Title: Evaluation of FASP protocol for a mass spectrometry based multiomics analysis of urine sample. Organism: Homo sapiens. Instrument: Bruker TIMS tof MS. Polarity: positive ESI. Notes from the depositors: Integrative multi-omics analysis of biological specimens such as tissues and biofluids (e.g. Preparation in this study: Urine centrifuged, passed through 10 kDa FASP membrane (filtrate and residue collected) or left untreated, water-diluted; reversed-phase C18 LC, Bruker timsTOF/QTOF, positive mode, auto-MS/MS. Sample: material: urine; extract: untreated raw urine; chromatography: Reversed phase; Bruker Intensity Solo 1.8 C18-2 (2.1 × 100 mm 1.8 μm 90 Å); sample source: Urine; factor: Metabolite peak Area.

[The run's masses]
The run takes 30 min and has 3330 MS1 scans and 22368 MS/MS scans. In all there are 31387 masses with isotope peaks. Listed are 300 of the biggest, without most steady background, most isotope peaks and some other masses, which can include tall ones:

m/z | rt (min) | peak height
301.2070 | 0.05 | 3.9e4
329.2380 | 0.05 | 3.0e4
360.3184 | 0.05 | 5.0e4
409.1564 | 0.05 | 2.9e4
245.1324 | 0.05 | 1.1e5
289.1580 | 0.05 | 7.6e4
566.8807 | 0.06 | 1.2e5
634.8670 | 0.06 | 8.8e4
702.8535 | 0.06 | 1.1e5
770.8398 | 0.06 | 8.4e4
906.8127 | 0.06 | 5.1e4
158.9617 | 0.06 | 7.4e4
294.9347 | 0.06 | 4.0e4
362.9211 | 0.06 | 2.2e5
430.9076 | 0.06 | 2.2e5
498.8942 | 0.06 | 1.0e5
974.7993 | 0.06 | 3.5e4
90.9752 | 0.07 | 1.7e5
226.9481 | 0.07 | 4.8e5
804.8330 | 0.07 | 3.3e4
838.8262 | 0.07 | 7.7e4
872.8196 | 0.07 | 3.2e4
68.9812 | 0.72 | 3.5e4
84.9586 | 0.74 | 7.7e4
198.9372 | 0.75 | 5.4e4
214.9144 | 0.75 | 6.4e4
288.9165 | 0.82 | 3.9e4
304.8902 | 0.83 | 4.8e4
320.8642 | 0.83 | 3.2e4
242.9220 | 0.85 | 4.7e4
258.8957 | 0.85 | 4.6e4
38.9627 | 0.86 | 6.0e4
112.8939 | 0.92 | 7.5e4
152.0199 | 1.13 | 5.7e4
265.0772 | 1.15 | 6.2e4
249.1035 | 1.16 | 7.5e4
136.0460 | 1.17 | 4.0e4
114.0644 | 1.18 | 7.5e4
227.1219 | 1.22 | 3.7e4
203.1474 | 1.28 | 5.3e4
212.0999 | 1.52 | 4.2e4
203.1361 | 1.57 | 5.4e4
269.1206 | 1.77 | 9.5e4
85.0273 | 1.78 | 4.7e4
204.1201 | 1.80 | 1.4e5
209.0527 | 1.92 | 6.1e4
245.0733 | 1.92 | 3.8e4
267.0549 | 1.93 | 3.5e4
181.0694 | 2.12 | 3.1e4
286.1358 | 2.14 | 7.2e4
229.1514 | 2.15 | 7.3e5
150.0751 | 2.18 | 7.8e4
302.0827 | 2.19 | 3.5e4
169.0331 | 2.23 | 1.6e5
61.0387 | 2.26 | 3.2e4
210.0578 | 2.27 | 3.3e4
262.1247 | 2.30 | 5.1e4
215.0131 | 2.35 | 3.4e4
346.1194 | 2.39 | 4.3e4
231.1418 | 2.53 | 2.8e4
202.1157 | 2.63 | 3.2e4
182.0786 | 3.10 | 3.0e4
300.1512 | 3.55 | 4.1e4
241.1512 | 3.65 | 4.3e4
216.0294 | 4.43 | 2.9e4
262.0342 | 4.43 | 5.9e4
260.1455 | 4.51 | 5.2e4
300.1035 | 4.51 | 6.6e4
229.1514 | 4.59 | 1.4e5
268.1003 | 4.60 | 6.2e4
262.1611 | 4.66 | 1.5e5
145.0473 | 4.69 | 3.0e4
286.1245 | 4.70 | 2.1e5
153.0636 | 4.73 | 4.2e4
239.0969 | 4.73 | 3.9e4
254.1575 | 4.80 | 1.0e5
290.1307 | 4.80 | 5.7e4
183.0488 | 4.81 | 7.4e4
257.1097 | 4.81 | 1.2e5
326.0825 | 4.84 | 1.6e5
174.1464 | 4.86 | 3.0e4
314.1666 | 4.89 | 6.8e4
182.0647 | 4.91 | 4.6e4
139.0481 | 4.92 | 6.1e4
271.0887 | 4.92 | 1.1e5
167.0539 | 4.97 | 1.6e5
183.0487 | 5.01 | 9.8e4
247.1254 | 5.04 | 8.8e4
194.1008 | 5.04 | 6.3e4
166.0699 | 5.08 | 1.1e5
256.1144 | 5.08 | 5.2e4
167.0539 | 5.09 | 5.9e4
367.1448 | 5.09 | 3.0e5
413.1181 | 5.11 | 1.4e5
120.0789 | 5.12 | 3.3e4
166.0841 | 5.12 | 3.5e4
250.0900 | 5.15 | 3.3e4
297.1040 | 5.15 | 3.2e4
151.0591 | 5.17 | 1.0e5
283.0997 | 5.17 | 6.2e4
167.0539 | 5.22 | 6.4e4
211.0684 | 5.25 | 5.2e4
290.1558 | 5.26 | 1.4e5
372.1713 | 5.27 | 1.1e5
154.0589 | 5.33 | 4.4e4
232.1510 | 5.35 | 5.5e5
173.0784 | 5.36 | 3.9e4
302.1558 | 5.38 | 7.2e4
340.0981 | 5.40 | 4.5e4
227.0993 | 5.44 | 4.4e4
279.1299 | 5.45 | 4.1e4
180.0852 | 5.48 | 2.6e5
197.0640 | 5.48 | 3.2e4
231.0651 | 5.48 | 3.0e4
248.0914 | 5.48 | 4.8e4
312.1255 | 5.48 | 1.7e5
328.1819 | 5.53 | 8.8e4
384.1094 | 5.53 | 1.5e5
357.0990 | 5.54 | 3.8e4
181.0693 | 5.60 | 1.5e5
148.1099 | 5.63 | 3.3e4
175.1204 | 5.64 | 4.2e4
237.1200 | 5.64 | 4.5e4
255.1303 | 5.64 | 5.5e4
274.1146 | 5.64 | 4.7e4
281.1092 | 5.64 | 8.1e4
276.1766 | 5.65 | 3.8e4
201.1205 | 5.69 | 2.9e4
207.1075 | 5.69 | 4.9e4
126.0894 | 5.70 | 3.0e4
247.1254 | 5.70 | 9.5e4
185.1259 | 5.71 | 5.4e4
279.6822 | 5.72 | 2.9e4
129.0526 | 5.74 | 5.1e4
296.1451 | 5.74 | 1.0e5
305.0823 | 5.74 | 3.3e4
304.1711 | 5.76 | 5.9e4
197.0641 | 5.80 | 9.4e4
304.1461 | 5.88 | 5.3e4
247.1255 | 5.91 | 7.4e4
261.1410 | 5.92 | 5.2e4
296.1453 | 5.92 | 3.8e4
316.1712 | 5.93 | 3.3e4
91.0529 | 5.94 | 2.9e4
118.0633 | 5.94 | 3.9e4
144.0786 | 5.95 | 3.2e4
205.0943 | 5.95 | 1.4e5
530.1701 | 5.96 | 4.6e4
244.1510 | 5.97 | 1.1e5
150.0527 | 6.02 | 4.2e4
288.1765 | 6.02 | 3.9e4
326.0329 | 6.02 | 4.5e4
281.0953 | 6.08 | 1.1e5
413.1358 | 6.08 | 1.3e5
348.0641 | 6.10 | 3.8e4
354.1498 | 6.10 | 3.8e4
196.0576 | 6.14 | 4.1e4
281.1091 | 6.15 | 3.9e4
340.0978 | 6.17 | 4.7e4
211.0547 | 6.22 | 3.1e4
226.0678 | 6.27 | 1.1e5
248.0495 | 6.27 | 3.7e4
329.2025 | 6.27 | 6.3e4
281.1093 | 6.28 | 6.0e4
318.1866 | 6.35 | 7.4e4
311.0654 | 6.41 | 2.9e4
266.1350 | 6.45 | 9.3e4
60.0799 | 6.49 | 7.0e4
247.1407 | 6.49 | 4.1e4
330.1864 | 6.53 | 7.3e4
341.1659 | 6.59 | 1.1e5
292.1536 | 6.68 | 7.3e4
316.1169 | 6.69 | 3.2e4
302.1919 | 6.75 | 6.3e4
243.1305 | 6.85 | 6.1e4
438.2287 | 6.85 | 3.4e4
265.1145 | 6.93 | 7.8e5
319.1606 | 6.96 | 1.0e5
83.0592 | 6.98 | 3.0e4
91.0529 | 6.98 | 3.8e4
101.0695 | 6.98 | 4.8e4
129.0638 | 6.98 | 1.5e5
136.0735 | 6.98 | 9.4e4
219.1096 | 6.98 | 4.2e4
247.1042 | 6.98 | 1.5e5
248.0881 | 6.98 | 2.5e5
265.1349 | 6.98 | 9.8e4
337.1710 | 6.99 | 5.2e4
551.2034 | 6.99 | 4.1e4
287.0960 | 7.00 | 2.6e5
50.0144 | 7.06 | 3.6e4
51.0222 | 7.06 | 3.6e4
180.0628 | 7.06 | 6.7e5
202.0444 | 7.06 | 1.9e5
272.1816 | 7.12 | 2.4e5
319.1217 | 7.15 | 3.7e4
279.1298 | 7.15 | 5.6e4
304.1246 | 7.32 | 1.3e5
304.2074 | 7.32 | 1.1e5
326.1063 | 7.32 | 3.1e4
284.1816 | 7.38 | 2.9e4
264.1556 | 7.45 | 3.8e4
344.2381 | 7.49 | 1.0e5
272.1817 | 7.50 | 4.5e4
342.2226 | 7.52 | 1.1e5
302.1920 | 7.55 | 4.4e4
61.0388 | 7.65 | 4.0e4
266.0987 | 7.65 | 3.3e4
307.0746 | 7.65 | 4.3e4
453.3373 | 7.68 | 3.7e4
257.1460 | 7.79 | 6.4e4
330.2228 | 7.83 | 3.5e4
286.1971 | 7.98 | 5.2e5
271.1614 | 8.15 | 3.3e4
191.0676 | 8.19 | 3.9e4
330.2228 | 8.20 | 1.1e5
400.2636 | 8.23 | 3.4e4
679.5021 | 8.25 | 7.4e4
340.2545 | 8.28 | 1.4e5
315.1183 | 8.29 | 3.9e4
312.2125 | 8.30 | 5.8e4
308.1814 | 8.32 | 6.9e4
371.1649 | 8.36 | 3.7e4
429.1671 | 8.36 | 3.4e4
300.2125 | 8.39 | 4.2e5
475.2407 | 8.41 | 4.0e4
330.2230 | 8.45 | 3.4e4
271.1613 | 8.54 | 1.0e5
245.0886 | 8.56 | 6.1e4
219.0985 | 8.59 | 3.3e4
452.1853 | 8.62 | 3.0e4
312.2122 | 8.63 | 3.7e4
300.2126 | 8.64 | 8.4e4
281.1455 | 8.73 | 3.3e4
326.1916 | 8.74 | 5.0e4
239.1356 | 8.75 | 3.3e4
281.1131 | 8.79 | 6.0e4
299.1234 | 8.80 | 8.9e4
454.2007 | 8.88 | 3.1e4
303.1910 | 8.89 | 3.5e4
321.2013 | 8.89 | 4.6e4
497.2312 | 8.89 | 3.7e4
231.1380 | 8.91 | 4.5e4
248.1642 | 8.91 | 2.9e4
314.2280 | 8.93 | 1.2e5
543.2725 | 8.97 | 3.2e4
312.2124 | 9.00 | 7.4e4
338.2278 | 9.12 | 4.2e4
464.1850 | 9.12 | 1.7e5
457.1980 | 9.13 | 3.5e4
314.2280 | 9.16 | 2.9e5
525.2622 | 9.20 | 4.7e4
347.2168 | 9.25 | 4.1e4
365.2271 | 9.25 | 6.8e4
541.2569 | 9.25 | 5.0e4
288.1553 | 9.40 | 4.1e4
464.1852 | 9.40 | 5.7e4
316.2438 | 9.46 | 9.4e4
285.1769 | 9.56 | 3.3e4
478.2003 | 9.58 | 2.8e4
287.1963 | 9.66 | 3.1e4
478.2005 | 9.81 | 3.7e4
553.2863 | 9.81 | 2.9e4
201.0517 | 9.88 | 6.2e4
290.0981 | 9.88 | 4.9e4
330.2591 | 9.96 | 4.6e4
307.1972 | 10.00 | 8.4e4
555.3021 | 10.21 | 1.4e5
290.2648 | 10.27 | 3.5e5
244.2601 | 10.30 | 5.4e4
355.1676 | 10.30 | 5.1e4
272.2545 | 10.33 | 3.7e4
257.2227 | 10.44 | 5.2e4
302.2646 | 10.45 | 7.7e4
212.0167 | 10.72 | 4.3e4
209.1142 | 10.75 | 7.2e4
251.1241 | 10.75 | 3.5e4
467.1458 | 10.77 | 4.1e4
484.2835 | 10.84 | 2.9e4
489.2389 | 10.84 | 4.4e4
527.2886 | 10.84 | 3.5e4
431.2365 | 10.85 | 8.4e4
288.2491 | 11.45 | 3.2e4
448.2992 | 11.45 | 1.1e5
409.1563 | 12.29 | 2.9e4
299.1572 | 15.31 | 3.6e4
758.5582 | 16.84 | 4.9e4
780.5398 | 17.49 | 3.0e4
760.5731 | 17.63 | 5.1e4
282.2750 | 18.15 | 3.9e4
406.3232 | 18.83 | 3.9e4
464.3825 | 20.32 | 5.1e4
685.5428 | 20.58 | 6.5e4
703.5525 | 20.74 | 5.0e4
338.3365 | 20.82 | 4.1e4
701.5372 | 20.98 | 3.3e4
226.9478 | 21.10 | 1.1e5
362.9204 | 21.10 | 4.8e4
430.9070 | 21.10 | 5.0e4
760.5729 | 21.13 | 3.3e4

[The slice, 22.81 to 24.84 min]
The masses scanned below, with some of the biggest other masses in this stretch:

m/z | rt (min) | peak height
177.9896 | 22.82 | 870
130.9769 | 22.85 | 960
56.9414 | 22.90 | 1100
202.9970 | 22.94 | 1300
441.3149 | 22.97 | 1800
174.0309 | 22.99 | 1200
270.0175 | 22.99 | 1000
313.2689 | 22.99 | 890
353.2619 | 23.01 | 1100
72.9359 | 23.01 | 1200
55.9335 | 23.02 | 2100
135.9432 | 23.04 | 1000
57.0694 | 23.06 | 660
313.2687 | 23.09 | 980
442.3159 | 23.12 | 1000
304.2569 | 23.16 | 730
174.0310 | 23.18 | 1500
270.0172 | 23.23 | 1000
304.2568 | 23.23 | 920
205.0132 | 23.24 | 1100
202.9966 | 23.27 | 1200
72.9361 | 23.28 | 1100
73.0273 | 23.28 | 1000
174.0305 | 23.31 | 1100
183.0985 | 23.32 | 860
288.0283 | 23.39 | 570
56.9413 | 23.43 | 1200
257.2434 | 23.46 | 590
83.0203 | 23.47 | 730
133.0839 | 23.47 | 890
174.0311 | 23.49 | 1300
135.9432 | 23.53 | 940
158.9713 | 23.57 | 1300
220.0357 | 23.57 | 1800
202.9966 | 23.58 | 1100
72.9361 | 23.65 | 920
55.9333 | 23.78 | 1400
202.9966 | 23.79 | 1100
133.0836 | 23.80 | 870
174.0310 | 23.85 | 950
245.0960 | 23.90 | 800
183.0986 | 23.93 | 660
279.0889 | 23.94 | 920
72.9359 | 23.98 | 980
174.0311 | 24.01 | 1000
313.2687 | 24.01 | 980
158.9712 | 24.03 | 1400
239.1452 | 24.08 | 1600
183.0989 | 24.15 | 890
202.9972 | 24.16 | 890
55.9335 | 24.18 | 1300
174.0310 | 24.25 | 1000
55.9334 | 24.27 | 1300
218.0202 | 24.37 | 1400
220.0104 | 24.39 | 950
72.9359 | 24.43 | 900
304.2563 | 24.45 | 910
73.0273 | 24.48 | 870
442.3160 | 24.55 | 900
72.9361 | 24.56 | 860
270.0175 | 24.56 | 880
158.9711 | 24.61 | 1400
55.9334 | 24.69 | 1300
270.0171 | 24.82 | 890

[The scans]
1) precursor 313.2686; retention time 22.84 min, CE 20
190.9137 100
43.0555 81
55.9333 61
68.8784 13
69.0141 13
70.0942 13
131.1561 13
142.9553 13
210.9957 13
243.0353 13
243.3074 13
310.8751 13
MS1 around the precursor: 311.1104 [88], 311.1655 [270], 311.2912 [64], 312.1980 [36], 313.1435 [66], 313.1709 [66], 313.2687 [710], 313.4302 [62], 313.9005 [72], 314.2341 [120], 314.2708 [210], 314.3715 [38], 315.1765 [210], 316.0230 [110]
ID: Ion formula probably C19H37O3+. This scan alone may not settle the call. Some main peaks are unassigned, so the spectrum may be mixed.

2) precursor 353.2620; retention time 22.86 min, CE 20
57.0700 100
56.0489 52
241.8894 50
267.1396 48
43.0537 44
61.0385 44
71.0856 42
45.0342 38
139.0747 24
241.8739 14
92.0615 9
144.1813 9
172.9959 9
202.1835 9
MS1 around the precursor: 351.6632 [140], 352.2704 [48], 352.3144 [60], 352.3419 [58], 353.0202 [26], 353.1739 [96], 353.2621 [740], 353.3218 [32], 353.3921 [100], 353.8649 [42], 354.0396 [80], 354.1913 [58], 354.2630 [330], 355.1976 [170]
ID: By mass alone: 71.0856 C5H11+, 57.0700 C4H9+, 56.0489 C3H6N+, 45.0342 C2H5O+, 43.0537 C3H7+. No confident formula. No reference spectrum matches.

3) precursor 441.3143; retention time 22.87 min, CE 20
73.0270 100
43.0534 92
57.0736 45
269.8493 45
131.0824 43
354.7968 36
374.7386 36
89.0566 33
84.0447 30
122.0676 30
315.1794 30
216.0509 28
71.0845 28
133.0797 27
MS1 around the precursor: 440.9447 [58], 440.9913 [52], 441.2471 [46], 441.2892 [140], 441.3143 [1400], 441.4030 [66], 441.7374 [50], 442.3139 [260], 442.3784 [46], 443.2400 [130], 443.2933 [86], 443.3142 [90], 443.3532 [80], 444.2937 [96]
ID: By mass alone: 84.0447 C4H6NO+, 73.0270 C3H5O2+, 71.0845 C5H11+, 43.0534 C3H7+. Often a marker: 84.0447 (glutamate or glutamine fragment); isomers are possible. No confident formula. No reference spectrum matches.

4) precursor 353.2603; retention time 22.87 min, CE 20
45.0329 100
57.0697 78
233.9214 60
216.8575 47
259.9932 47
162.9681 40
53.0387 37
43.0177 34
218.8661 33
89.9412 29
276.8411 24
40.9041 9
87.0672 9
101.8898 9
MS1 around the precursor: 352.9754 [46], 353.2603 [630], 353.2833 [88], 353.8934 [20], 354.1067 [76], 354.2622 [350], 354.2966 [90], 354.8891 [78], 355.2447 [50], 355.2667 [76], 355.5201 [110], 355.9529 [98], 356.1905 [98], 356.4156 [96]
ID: By mass alone: 57.0697 C4H9+, 45.0329 C2H5O+, 43.0177 C2H3O+. No confident formula. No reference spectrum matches.

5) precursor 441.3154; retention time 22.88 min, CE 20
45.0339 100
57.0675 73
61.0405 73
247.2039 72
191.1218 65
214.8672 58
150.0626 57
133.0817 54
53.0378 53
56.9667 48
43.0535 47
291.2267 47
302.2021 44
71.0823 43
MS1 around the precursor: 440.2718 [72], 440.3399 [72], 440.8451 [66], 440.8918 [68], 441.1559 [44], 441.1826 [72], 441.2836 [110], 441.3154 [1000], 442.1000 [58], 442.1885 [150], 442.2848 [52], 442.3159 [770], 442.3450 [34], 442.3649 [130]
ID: By mass alone: 45.0339 C2H5O+, 43.0535 C3H7+. No confident formula. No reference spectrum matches.

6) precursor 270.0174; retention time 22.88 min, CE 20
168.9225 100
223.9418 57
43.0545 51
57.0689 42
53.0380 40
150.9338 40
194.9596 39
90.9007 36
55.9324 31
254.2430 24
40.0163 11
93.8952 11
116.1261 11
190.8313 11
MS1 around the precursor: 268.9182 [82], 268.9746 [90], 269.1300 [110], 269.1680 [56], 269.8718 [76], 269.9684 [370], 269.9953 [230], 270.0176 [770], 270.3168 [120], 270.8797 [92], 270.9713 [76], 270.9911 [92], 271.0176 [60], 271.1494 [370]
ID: By mass alone: 57.0689 C4H9+, 43.0545 C3H7+, 40.0163 C2H2N+. No confident formula. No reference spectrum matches. The spectrum may be mixed.

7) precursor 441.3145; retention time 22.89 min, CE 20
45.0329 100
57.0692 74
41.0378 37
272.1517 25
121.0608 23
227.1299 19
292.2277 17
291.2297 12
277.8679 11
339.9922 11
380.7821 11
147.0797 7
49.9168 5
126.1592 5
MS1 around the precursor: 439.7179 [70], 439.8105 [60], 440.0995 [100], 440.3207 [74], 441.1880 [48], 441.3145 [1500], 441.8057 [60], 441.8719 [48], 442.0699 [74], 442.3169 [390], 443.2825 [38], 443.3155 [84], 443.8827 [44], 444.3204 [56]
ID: By mass alone: 57.0692 C4H9+, 45.0329 C2H5O+, 41.0378 C3H5+. No confident formula. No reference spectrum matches.

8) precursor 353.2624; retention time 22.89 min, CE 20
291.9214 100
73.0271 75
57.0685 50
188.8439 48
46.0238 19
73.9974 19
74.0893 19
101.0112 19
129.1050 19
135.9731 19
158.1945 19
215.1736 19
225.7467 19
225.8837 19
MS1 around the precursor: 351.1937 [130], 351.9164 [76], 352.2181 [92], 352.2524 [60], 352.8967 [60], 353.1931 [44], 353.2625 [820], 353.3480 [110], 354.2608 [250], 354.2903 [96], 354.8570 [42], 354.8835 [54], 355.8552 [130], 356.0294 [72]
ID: Ion formula probably C21H37O4+. This ion alone may not settle the call. Some main peaks are unassigned, so the spectrum may be mixed.

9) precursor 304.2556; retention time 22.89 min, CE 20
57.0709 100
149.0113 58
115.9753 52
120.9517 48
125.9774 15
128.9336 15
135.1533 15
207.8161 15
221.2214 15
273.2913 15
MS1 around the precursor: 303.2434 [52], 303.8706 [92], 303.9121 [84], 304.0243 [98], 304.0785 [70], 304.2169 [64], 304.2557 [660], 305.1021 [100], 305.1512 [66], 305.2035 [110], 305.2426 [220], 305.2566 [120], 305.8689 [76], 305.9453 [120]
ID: Ion formula probably C18H35NNaO+. This ion alone may not settle the call. Some main peaks are unassigned, so the spectrum may be mixed.

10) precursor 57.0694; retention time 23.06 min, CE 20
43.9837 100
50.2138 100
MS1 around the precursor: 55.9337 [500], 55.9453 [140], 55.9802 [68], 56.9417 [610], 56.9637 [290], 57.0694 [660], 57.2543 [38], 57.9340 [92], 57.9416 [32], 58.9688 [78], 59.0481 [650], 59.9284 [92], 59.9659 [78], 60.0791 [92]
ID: Ion formula probably C4H9+. Possibly formed in the source. The spectrum may be mixed.

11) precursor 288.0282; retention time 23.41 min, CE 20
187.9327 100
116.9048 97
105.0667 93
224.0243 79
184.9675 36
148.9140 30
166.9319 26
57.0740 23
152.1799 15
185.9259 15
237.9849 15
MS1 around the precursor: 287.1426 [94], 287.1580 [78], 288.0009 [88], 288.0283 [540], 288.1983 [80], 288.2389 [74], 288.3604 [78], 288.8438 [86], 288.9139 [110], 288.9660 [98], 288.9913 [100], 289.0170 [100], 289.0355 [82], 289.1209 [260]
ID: Likely inorganic or metal-containing ion. (p = 0.65) The spectrum may be mixed.

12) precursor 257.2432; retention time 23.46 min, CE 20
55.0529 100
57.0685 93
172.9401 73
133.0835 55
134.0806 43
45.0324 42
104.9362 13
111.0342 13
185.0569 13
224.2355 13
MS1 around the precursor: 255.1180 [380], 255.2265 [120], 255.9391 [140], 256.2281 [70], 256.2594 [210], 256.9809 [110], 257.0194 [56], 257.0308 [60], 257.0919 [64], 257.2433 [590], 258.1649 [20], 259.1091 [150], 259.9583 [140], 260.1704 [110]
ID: By mass alone: 57.0685 C4H9+, 55.0529 C4H7+, 45.0324 C2H5O+. No confident formula. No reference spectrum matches.

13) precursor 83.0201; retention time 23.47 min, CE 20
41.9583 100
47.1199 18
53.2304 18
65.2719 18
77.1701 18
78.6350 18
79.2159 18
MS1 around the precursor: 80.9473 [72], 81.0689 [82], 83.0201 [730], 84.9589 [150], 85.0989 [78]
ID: Ion formula probably CH4N2NaO+. This ion alone may not settle the call. Some main peaks are unassigned, so the spectrum may be mixed.

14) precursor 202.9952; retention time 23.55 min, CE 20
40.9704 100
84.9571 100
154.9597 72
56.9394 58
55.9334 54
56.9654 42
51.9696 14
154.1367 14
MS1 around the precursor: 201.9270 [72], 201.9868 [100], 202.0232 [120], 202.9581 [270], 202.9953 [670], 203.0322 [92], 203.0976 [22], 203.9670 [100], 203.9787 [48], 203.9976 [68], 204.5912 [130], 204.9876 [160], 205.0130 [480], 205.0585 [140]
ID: Likely inorganic or metal-containing ion. (p = 0.65)

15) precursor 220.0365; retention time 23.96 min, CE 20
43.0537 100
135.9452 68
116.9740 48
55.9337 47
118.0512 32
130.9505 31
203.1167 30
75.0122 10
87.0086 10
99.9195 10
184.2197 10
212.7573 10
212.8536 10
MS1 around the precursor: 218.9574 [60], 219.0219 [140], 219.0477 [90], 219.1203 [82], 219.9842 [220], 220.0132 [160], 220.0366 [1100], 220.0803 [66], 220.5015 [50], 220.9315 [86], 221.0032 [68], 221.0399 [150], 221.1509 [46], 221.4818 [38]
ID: Likely inorganic or metal-containing ion. This scan alone may not settle the call. (p = 0.78)

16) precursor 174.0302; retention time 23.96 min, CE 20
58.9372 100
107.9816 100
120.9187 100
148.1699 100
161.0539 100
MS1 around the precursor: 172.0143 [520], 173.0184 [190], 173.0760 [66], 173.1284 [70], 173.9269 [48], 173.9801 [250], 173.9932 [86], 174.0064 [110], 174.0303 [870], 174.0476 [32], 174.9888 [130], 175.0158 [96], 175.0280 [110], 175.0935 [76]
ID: Likely inorganic or metal-containing ion. (p = 0.65)

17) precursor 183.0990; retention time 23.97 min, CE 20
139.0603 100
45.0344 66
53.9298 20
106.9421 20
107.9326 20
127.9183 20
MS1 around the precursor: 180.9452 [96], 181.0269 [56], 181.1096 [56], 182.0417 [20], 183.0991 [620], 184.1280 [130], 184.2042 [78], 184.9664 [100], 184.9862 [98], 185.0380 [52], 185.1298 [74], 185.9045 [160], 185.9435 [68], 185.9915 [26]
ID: By mass alone: 45.0344 C2H5O+. No confident formula. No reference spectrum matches.

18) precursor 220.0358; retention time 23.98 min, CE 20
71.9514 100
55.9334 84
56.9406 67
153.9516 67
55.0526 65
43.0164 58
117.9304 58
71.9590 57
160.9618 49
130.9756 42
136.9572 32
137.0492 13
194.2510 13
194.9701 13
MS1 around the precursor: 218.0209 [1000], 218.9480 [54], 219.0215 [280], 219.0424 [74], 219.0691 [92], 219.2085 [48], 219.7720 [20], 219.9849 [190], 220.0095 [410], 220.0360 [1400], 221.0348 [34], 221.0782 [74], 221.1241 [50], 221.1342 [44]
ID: Likely inorganic or metal-containing ion. (p = 0.65)

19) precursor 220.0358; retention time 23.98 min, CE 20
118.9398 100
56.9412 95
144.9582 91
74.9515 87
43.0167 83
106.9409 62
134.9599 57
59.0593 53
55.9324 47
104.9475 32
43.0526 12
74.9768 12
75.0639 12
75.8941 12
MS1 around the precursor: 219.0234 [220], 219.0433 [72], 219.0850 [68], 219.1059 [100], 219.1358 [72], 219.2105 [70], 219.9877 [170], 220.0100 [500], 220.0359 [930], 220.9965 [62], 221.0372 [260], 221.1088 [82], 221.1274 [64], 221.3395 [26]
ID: Likely inorganic or metal-containing ion. (p = 0.65)

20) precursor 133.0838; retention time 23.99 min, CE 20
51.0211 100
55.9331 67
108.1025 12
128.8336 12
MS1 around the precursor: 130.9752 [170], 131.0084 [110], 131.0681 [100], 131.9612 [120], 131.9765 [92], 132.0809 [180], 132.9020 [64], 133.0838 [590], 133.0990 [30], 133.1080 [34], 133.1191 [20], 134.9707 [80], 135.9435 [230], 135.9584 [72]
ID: Ion formula probably C6H13O3+. This scan alone may not settle the call. (p = 0.86).
Structure candidates for C6H12O3 [M+H]+, most likely first: 0.21 2-Ethoxyethyl acetate, CCOCCOC(C)=O; 0.03 Paraldehyde, CC1OC(C)OC(C)O1; 0.76 not listed
Peak formulas, by exact mass: m/z 51.0211 C4H3+

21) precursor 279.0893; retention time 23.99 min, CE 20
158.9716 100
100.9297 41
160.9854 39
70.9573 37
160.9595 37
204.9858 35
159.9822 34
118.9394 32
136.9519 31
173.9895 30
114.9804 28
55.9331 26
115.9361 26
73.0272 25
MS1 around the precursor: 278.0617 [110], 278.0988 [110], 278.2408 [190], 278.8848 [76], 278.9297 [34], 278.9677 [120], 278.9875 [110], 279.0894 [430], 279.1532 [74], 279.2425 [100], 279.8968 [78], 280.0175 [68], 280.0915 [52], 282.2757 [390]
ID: By mass alone: 73.0272 C3H5O2+. No confident formula. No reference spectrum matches. The spectrum may be mixed.

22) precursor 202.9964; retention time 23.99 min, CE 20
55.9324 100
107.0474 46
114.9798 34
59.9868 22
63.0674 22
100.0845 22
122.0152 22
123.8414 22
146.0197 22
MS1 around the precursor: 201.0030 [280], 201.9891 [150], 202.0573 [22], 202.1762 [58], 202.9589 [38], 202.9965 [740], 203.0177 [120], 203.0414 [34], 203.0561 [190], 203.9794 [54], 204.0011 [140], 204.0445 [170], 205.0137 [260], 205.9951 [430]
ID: Likely inorganic or metal-containing ion. This scan alone may not settle the call. (p = 0.78)

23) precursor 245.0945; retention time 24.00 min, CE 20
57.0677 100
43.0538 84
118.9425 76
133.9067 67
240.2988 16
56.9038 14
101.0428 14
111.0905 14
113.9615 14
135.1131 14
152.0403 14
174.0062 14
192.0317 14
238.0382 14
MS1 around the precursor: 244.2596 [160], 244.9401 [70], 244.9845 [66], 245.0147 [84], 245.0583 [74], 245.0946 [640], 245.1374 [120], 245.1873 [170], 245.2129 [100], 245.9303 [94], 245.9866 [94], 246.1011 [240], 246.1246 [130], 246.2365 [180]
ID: By mass alone: 57.0677 C4H9+, 43.0538 C3H7+. No confident formula. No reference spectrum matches. The spectrum may be mixed.

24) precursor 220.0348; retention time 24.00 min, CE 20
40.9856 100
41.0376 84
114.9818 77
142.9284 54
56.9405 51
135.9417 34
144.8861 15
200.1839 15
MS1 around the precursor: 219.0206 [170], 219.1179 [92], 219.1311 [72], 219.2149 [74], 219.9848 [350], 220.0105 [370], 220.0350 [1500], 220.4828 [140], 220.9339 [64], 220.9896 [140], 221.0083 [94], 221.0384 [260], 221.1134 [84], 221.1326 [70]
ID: Likely inorganic or metal-containing ion. (p = 0.65)

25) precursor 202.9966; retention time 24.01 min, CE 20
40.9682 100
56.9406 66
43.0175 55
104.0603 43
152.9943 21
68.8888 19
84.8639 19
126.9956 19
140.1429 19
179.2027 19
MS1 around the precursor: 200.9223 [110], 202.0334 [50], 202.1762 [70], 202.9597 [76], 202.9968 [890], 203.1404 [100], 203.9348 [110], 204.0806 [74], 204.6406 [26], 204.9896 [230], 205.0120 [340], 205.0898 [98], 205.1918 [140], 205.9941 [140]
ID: Likely inorganic or metal-containing ion. This scan alone may not settle the call. (p = 0.78)

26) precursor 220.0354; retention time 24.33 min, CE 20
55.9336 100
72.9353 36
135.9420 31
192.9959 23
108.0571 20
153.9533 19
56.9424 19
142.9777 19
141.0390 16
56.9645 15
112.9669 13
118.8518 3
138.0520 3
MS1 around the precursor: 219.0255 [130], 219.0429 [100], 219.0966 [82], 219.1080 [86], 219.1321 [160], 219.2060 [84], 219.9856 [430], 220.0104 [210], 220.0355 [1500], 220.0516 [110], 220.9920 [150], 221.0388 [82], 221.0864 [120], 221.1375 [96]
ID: Likely inorganic or metal-containing ion. (p = 0.65)

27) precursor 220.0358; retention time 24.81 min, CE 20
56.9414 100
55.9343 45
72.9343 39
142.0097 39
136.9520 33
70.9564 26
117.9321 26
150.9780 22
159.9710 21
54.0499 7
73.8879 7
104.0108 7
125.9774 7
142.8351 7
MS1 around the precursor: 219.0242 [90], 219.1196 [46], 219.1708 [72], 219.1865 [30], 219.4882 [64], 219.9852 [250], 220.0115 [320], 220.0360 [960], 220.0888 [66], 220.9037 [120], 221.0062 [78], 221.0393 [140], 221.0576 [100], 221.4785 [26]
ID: Likely inorganic or metal-containing ion. (p = 0.65)

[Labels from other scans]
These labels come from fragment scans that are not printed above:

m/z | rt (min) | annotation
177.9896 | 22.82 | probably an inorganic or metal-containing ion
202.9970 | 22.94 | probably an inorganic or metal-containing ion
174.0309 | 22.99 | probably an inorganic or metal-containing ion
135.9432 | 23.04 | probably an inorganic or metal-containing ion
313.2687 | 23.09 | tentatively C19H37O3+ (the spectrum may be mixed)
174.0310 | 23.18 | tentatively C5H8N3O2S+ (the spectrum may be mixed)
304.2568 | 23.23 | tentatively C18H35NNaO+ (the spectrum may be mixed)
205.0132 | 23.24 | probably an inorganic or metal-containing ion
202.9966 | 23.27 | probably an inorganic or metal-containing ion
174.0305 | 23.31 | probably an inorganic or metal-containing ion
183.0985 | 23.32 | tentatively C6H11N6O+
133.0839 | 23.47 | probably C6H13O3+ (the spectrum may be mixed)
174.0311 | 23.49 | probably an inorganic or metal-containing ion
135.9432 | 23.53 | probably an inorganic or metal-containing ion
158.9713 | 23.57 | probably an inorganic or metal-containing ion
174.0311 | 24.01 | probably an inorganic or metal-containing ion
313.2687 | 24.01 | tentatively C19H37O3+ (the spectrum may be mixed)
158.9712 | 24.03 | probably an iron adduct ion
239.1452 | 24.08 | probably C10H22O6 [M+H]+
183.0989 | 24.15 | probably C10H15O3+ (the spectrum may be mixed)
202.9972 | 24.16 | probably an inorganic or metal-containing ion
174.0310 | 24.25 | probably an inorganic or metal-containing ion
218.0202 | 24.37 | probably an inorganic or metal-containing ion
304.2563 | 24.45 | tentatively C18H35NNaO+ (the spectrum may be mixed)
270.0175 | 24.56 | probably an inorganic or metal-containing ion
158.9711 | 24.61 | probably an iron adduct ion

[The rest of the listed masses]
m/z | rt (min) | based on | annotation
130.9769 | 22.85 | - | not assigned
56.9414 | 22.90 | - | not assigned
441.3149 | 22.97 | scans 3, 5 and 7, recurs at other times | not assigned (perhaps background, or a peak's tail)
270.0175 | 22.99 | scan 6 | not assigned
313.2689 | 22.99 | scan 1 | tentatively C19H37O3+ (the spectrum may be mixed)
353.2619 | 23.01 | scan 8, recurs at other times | tentatively C21H37O4+ (the spectrum may be mixed) (perhaps background, or a peak's tail)
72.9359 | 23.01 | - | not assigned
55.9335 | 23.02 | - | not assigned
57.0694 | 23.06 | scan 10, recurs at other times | tentatively C4H9+ (the spectrum may be mixed) (perhaps background, or a peak's tail)
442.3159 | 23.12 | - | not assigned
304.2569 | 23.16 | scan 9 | tentatively C18H35NNaO+ (the spectrum may be mixed)
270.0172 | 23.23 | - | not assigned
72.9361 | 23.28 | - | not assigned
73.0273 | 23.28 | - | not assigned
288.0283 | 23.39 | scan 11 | probably an inorganic or metal-containing ion
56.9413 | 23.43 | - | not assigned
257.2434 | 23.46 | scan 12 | not assigned
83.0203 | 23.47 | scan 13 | tentatively CH4N2NaO+ (the spectrum may be mixed)
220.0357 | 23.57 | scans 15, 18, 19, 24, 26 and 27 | probably an inorganic or metal-containing ion
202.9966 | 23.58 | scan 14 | probably an inorganic or metal-containing ion
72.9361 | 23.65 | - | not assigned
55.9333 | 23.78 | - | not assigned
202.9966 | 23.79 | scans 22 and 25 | probably an inorganic or metal-containing ion
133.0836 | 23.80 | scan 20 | tentatively C6H13O3+
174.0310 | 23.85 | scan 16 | probably an inorganic or metal-containing ion
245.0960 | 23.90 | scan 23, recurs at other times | not assigned (perhaps background, or a peak's tail)
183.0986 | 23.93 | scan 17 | not assigned
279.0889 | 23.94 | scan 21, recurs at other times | not assigned (perhaps background, or a peak's tail)
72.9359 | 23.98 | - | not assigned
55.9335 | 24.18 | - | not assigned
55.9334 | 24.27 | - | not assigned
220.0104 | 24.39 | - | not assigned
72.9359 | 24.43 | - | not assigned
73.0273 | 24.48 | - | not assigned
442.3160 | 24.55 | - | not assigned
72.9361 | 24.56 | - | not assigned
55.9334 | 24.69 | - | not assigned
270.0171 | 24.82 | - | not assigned